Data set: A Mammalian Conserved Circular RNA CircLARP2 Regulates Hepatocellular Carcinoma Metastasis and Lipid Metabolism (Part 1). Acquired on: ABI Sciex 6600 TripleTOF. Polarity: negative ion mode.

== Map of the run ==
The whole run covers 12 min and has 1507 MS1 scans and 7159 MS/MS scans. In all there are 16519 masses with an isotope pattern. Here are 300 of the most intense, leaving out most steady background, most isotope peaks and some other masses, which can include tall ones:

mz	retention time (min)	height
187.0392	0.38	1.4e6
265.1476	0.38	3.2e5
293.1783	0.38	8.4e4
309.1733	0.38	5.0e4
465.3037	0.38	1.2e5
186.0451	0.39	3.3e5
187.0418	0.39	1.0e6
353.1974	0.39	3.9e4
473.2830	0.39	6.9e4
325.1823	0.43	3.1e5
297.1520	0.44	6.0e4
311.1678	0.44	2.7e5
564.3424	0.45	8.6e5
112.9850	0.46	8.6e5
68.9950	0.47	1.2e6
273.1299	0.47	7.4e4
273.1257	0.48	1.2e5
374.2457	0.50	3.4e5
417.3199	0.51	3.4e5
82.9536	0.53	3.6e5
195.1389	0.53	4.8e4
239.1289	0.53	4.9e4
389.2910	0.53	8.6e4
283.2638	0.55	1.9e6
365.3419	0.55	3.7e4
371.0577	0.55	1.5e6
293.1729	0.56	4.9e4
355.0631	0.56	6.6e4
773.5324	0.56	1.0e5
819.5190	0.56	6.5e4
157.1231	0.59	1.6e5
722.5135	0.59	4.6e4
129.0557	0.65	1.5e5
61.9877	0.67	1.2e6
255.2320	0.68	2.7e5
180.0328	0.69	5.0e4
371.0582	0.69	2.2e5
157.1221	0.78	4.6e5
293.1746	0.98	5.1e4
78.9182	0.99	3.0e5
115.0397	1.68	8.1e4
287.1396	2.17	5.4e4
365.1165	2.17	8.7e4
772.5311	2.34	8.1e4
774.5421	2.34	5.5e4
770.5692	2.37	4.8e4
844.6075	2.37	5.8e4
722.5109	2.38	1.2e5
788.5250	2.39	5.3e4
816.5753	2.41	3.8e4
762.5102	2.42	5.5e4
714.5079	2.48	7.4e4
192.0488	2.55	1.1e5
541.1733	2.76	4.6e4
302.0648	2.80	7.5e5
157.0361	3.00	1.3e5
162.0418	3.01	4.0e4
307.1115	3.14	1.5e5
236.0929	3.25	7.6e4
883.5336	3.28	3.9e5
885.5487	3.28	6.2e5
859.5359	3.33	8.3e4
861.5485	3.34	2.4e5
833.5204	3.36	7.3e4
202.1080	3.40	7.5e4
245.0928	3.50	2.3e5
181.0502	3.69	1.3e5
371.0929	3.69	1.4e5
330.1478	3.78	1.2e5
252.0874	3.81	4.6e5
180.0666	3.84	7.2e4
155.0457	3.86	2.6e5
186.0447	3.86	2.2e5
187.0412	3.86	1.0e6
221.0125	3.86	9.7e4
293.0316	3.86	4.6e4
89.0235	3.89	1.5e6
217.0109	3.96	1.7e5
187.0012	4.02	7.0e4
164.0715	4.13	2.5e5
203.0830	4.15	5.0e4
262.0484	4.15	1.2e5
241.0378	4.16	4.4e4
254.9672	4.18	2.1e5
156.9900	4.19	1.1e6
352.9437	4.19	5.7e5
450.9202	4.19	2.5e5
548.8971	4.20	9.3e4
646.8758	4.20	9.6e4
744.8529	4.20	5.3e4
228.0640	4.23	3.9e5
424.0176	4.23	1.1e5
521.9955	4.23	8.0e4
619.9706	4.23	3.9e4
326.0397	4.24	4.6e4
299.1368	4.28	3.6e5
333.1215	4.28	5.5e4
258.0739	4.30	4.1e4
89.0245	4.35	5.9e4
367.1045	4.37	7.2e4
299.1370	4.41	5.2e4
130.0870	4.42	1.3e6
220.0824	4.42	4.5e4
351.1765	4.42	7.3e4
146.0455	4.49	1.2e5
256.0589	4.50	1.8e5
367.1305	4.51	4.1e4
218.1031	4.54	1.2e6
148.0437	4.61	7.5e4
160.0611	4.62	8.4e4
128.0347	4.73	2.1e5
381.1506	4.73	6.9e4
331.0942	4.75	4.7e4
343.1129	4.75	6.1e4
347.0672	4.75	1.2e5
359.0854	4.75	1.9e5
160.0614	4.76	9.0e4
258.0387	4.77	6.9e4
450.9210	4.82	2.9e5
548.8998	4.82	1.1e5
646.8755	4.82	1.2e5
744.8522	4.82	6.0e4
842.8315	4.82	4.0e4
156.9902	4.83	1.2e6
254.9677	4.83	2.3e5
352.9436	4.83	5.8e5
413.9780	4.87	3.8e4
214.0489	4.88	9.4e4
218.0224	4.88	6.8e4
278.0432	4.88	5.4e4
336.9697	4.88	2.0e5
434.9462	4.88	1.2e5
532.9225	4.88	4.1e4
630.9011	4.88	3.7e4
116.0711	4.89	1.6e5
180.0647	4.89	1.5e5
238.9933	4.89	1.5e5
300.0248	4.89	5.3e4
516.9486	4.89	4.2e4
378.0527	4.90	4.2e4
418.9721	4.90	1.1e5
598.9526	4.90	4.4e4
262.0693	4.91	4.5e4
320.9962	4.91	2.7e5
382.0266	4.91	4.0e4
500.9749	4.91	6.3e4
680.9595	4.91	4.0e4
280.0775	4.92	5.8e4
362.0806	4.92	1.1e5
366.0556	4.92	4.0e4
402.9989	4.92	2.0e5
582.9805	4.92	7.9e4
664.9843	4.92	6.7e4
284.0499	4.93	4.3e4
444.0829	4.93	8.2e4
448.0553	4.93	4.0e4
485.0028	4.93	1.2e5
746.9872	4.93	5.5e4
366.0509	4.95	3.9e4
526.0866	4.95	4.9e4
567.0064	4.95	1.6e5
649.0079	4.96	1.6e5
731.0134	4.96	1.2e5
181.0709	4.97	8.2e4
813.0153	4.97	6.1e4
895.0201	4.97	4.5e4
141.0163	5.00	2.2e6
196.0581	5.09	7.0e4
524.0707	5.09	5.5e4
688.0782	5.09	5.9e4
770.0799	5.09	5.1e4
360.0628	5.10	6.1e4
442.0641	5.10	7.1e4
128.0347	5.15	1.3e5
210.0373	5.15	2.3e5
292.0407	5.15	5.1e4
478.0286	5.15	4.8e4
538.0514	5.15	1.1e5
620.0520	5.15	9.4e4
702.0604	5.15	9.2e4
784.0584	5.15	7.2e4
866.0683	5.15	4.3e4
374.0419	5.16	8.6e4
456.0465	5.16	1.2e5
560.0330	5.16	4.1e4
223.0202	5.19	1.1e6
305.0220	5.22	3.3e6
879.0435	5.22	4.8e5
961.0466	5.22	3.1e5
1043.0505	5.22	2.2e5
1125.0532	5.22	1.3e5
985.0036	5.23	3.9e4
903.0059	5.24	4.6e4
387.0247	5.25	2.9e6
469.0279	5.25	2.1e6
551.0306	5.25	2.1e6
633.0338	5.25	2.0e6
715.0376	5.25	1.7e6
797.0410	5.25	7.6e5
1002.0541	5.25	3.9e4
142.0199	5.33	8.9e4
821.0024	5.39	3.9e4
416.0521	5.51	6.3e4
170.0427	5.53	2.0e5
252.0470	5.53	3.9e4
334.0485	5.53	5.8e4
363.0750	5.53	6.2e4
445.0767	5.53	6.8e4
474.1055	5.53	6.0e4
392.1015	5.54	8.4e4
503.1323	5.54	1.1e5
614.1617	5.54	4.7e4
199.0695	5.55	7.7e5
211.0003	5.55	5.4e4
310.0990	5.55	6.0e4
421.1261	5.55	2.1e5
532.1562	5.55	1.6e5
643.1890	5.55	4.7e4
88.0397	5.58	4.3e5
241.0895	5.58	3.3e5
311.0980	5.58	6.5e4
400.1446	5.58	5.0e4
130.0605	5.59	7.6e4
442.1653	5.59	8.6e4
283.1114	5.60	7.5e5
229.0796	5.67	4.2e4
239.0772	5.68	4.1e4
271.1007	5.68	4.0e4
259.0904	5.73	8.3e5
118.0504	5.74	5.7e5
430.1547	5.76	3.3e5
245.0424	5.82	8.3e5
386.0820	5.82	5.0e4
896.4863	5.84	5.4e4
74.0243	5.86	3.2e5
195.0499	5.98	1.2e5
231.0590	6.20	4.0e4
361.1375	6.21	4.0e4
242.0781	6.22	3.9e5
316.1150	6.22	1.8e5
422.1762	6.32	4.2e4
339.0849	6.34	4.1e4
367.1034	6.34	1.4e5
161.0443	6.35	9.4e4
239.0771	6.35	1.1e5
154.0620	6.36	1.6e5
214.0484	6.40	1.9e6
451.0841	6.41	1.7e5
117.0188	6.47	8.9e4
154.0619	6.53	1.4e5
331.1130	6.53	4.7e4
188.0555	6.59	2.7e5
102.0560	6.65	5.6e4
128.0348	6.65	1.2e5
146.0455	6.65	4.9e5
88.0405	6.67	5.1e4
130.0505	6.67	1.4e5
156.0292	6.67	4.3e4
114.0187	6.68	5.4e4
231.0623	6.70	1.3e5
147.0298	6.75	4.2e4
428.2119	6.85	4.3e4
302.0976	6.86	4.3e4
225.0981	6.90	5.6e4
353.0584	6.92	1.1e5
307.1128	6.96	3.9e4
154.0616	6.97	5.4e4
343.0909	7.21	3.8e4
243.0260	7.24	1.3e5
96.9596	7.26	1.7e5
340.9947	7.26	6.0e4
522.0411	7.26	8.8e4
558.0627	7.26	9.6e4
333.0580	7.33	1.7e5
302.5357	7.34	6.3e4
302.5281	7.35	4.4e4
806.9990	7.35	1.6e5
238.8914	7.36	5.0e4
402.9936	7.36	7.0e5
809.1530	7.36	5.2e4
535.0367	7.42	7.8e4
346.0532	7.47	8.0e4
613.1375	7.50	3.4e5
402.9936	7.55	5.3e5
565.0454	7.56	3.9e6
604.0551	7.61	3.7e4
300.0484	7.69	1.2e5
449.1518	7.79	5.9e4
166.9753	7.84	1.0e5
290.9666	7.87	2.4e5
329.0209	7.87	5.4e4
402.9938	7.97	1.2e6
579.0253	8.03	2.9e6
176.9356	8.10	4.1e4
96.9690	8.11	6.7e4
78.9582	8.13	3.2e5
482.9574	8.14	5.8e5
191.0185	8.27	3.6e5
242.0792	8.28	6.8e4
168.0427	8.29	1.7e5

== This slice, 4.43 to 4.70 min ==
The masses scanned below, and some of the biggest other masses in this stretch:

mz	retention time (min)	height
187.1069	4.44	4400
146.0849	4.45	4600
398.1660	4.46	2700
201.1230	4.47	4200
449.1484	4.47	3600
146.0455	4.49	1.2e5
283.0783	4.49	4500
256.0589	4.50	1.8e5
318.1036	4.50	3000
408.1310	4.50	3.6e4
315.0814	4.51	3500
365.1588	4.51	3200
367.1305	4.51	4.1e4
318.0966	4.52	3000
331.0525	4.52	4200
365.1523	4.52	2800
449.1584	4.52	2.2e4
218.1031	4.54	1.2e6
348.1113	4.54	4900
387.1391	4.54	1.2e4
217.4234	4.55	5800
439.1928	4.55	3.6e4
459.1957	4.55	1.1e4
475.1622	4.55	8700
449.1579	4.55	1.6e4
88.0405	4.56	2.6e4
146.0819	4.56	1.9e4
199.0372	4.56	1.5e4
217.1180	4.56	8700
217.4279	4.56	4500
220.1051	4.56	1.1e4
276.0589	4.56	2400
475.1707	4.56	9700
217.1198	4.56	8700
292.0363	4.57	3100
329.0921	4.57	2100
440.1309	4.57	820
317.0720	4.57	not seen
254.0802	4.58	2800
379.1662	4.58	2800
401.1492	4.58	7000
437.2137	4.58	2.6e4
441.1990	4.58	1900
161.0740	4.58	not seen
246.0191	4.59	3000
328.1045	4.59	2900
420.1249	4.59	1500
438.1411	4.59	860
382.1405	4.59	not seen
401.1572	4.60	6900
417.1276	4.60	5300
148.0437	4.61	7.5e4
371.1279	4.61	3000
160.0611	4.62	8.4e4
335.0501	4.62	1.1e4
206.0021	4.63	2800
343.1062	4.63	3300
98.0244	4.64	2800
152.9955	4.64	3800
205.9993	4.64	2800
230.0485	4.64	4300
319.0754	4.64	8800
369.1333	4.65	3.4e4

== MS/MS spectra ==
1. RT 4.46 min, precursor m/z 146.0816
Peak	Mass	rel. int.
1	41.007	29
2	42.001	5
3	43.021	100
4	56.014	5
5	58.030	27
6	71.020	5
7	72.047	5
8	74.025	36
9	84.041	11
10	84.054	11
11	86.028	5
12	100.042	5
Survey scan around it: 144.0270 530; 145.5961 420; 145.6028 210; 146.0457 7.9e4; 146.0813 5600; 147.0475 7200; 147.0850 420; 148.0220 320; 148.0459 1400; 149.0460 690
Peaks explained: 74.025 C2H4NO2-, 72.047 C3H6NO-, 58.030 C2H4NO-, 56.014 C2H2NO-. Ion formula probably C6H12NO3-. Much of the strong signal is not assigned to this ion. The spectrum may be mixed.

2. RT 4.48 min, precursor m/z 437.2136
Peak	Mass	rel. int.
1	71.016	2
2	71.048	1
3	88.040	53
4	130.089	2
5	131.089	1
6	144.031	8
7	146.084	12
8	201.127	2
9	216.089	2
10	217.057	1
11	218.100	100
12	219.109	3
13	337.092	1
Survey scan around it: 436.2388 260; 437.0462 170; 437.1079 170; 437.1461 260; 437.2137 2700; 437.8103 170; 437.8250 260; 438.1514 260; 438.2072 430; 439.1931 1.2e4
Assigned product ions: 144.031 C5H6NO4-, 88.040 C3H6NO2-. Composition C18H33N2O10-; not identified further. Much of the strong signal is not assigned to this ion.

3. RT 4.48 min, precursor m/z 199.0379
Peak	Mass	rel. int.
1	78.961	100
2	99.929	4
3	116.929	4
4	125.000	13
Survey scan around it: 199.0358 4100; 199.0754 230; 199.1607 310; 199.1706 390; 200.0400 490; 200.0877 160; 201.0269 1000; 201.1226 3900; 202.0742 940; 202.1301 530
Likely inorganic or metal-containing ion. A better scan would help confirm this. (p = 0.78)

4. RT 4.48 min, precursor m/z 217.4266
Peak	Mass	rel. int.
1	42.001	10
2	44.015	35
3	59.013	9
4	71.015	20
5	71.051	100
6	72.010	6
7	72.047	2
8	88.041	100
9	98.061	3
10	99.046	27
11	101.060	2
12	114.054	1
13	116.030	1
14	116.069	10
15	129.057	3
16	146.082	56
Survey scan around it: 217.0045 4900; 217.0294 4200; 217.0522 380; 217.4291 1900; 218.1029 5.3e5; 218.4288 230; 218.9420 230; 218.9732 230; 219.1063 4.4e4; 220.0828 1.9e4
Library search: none. No confident formula. The spectrum may be mixed.

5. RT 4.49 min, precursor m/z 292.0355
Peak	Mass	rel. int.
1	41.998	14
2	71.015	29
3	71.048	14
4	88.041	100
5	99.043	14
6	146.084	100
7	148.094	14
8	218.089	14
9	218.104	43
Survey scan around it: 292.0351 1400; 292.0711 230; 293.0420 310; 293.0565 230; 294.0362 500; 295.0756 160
Composition C8H16Cl2NO6-; not identified further. This ion alone may not settle the call.

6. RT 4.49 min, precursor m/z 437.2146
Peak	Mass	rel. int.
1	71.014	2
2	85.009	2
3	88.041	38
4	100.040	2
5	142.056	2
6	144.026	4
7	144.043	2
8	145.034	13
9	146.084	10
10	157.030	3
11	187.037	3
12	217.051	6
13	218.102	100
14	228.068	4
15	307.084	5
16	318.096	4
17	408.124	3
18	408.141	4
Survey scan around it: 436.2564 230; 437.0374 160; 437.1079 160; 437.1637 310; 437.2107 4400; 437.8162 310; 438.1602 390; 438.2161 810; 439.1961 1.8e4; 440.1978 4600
Assigned product ions: 218.102 C9H16NO5-, 217.051 C12H9O4-, 88.041 C3H6NO2-. Composition C18H33N2O10-; not identified further. (p = 1.00)

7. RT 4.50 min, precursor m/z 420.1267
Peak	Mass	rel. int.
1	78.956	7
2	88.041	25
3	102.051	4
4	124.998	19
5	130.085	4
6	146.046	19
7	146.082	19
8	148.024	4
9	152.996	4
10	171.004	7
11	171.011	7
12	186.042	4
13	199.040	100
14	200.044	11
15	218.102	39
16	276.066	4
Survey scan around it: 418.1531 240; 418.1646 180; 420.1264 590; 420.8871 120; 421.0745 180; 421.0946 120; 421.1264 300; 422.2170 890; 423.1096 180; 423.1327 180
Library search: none. No confident formula. Fragments with one fitting formula: 146.082 C6H12NO3-, 88.041 C3H6NO2-.

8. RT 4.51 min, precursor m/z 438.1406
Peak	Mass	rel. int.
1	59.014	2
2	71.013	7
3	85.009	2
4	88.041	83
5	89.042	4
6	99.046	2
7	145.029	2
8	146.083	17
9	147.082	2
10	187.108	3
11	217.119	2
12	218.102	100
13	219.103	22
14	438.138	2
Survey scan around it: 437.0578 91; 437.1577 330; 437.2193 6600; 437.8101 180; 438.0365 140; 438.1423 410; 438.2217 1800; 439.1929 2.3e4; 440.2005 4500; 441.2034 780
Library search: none. No confident formula. Fragments with one fitting formula: 88.041 C3H6NO2-, 71.013 C3H3O2-. The spectrum may be mixed.

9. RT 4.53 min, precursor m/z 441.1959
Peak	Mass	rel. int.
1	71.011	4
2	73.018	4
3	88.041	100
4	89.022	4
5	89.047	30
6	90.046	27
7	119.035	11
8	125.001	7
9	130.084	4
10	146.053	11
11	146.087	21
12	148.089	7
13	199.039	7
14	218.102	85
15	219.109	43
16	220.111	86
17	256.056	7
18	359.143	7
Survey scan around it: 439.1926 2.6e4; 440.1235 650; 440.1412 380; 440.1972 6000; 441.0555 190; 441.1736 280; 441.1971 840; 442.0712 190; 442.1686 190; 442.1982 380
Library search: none. Candidate ion formulas, none certain: C23H29N4O3S-, score 0.09. Fragments with one fitting formula: 88.041 C3H6NO2-.

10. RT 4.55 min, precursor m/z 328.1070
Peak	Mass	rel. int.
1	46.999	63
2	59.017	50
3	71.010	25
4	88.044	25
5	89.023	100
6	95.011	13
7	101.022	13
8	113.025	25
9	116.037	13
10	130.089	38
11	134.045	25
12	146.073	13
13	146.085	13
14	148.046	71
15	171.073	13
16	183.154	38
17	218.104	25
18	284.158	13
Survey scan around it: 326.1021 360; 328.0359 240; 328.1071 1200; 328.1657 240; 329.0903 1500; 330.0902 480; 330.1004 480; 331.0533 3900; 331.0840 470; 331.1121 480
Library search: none. No confident formula. Fragments with one fitting formula: 113.025 C5H5O3-, 89.023 C3H5O3-. Often a marker: 113.025 (hexuronic acid or hexose fragment), 89.023 (lactate); isomers are possible.

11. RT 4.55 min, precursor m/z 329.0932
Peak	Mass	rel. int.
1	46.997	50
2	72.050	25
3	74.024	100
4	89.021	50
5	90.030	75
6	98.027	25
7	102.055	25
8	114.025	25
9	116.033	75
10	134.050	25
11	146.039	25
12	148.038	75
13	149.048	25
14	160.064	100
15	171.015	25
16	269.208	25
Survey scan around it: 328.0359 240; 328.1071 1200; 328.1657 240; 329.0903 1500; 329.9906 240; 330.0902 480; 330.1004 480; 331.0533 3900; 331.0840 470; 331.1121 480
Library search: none. Candidate ion formulas, none certain: C12H17N4O5S-, score 0.08. Fragments with one fitting formula: 102.055 C4H8NO2-, 74.024 C2H4NO2-. Often a marker: 74.024 (glycinate); isomers are possible.

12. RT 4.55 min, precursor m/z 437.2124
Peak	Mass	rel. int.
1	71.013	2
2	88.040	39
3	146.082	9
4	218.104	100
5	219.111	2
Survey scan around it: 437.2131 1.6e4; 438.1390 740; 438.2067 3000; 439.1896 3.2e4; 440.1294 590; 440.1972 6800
Fragment formulas: 218.104 C9H16NO5-, 146.082 C6H12NO3-, 88.040 C3H6NO2-. Composition C18H33N2O10-; not identified further. (p = 1.00)

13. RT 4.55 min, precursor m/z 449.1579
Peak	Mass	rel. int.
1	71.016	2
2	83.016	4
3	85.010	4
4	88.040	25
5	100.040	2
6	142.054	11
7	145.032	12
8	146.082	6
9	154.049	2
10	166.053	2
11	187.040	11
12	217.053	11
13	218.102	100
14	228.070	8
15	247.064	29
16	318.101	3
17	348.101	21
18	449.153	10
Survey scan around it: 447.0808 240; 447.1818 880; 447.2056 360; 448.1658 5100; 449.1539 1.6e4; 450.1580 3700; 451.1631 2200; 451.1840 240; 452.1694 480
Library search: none. Candidate ion formulas, none certain: C18H29N2O9S-, score 0.23. Fragments with one fitting formula: 146.082 C6H12NO3-, 88.040 C3H6NO2-.

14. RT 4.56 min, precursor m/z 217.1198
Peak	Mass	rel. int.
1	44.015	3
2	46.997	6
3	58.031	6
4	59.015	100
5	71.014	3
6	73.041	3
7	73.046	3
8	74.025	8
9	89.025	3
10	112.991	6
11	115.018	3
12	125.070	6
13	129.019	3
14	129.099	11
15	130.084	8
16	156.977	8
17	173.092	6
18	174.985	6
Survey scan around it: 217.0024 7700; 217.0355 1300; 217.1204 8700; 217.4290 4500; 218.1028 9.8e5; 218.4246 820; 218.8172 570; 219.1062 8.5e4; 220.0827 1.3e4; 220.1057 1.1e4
Peaks explained: 74.025 C2H4NO2-, 59.015 C2H3O2-. Likely formula C9H18N2O4 ([M-H]-, ion C9H17N2O4-). (p = 0.85) The spectrum may be mixed.

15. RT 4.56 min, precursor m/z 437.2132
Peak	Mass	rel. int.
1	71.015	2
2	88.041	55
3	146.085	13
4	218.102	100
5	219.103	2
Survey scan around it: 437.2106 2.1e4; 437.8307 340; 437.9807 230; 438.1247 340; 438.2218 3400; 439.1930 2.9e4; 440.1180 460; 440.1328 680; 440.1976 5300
Fragment formulas: 218.102 C9H16NO5-, 88.041 C3H6NO2-. Composition C18H33N2O10-; not identified further. (p = 1.00)

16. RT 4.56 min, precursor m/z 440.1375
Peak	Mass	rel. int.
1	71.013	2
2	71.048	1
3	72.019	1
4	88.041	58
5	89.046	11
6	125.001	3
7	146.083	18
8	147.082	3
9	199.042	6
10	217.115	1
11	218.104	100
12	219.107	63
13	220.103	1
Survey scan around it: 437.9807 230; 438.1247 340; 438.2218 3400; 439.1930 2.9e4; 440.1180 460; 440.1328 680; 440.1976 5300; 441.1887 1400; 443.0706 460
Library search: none. No confident formula. Fragments with one fitting formula: 88.041 C3H6NO2-.

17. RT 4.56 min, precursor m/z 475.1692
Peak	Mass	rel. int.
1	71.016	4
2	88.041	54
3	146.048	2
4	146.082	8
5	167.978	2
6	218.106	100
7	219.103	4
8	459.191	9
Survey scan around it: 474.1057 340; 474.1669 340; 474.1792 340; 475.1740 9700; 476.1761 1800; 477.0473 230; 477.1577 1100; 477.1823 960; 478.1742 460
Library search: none. No confident formula. Fragments with one fitting formula: 146.082 C6H12NO3-, 88.041 C3H6NO2-.

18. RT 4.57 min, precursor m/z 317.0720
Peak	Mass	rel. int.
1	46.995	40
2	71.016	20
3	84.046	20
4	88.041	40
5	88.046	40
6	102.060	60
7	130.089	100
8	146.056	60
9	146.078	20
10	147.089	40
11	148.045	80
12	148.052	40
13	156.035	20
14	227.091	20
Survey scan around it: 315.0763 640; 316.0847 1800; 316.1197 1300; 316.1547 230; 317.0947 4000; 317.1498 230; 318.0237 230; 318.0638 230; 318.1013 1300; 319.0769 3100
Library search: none. No confident formula. Fragments with one fitting formula: 88.041 C3H6NO2-, 84.046 C4H6NO-.

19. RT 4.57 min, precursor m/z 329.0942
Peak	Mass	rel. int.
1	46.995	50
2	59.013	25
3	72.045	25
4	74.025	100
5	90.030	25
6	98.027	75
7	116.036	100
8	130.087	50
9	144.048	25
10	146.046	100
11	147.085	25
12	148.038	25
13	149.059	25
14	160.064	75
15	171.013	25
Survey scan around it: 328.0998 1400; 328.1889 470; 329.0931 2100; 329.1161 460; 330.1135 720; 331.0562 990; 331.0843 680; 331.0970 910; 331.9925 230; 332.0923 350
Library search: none. No confident formula. Fragments with one fitting formula: 74.025 C2H4NO2-, 72.045 C3H6NO-, 59.013 C2H3O2-. Often a marker: 74.025 (glycinate); isomers are possible.

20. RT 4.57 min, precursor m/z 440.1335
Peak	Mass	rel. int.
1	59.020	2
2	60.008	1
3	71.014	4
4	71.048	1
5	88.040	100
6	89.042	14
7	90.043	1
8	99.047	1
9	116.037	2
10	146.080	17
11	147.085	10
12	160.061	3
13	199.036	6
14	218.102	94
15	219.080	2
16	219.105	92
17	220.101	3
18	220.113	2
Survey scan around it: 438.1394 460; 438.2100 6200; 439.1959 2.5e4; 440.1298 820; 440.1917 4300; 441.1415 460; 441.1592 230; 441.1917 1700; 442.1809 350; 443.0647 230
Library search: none. Candidate ion formulas, none certain: C15H26N3O10S-, score 0.20. Fragments with one fitting formula: 88.040 C3H6NO2-. The spectrum may be mixed.

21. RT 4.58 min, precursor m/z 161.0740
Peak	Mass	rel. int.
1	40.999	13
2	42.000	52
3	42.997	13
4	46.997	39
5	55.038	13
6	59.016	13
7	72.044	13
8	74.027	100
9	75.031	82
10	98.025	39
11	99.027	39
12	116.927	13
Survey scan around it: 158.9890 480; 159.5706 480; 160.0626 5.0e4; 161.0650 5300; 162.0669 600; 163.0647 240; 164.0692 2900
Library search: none. No confident formula. Fragments with one fitting formula: 72.044 C3H6NO-.

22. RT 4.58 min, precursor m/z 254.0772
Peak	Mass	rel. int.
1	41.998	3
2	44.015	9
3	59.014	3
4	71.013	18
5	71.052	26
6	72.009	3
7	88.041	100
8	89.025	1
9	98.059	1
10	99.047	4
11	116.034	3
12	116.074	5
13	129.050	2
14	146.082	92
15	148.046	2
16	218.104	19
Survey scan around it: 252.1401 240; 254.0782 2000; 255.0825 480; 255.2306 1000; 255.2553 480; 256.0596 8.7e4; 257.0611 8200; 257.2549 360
Fragment formulas: 218.104 C9H16NO5-, 146.082 C6H12NO3-, 88.041 C3H6NO2-, 71.013 C3H3O2-. Likely pantothenic acid, CC(C)(CO)C(O)C(=O)NCCC(=O)O (C9H17NO5, [M+Cl]-). (p = 0.84).
Chance of each structure for C9H17NO5 [M+Cl]-: pantothenic acid, CC(C)(CO)C(O)C(=O)NCCC(=O)O (0.84); not listed (0.16)

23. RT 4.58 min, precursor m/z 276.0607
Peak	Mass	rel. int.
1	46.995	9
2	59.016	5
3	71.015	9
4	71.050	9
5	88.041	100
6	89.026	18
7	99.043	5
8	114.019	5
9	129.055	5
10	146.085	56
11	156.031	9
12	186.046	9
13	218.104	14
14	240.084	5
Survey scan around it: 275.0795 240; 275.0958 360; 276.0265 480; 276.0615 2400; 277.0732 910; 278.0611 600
Composition C9H16ClNNaO5-; not identified further. This ion alone may not settle the call. (p = 0.97)

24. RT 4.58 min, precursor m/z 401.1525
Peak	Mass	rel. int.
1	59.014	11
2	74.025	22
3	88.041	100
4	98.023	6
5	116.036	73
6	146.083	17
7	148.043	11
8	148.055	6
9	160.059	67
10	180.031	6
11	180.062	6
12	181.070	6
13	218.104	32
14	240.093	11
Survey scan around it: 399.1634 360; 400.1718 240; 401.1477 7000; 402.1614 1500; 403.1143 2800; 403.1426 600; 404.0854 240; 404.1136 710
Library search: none. No confident formula. Fragments with one fitting formula: 88.041 C3H6NO2-, 74.025 C2H4NO2-, 59.014 C2H3O2-. Often a marker: 74.025 (glycinate); isomers are possible.

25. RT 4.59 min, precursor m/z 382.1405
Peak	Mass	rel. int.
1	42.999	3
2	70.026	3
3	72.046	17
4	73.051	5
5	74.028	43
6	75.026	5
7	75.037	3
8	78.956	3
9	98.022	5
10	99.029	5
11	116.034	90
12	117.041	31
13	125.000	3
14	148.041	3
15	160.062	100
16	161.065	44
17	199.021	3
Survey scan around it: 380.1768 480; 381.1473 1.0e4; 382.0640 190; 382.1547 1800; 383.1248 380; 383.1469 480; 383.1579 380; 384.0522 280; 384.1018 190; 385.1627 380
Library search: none. No confident formula. Fragments with one fitting formula: 116.034 C4H6NO3-, 72.046 C3H6NO-.

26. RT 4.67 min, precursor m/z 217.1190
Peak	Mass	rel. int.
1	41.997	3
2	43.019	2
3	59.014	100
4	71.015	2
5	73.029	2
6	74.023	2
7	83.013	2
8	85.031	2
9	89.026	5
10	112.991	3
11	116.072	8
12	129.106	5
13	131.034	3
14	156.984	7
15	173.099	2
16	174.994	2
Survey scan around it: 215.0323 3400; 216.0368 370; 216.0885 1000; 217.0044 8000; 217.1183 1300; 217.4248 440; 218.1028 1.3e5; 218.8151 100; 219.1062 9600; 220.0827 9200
Peaks explained: 116.072 C5H10NO2-, 59.014 C2H3O2-. Composition C9H17N2O4-; not identified further. (p = 0.99)

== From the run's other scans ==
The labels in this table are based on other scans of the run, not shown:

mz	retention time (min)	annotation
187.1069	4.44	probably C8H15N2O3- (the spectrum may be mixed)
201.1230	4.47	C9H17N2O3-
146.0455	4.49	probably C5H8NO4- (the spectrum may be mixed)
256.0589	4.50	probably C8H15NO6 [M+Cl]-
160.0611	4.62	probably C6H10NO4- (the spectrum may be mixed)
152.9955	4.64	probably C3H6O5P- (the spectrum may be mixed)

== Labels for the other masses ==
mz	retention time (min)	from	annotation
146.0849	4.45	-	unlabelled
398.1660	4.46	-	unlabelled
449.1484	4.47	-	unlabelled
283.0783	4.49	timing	probably [M+NO3]- of the molecule that gives 256.0589 (C8H15NO6)
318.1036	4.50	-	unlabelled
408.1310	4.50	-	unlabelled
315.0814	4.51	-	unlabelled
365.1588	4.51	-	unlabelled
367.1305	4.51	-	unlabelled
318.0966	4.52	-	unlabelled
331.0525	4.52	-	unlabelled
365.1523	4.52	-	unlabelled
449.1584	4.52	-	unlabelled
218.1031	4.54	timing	probably [M-H]- of the molecule that gives 254.0802 (likely pantothenic acid)
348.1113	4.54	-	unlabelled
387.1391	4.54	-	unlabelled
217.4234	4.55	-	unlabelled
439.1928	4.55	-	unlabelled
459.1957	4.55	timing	probably [2M+Na-2H]- of the molecule that gives 254.0802 (likely pantothenic acid)
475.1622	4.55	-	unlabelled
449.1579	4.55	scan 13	unlabelled
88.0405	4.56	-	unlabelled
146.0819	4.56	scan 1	tentatively C6H12NO3- (the spectrum may be mixed)
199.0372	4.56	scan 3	probably an inorganic or metal-containing ion
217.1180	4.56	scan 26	C9H17N2O4-
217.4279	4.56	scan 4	unlabelled
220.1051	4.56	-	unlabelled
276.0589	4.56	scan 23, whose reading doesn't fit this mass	unlabelled
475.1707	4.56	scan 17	unlabelled
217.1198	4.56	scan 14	probably C9H18N2O4 [M-H]- (the spectrum may be mixed)
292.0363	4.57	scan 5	probably C8H16Cl2NO6-
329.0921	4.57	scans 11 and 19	unlabelled
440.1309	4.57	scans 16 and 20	unlabelled
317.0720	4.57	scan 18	unlabelled
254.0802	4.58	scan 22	likely pantothenic acid, C9H17NO5 [M+Cl]-
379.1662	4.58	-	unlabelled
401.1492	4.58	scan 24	unlabelled
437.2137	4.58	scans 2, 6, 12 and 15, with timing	probably [2M-H]- of the molecule that gives 254.0802 (likely pantothenic acid)
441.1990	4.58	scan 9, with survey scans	probably an isotope peak of 439.1928
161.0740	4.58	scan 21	unlabelled
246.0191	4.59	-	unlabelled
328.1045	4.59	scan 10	unlabelled
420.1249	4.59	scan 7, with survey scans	probably an isotope peak of 417.1276
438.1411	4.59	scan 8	unlabelled
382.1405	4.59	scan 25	unlabelled
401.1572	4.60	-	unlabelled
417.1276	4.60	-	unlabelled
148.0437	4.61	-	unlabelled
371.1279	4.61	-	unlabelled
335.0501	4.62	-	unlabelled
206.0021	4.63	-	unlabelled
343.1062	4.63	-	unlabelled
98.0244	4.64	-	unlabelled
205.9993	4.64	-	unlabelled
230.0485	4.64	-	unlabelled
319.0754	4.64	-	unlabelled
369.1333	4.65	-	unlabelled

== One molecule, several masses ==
- At 4.50 min, 2 masses probably come from one molecule, C8H15NO6: 256.0589 [M+Cl]- and 283.0783 [M+NO3]-.
- At 4.58 min, 4 masses probably come from one molecule, likely pantothenic acid (C9H17NO5): 254.0802 [M+Cl]-, 218.1031 [M-H]-, 437.2137 [2M-H]- and 459.1957 [2M+Na-2H]-.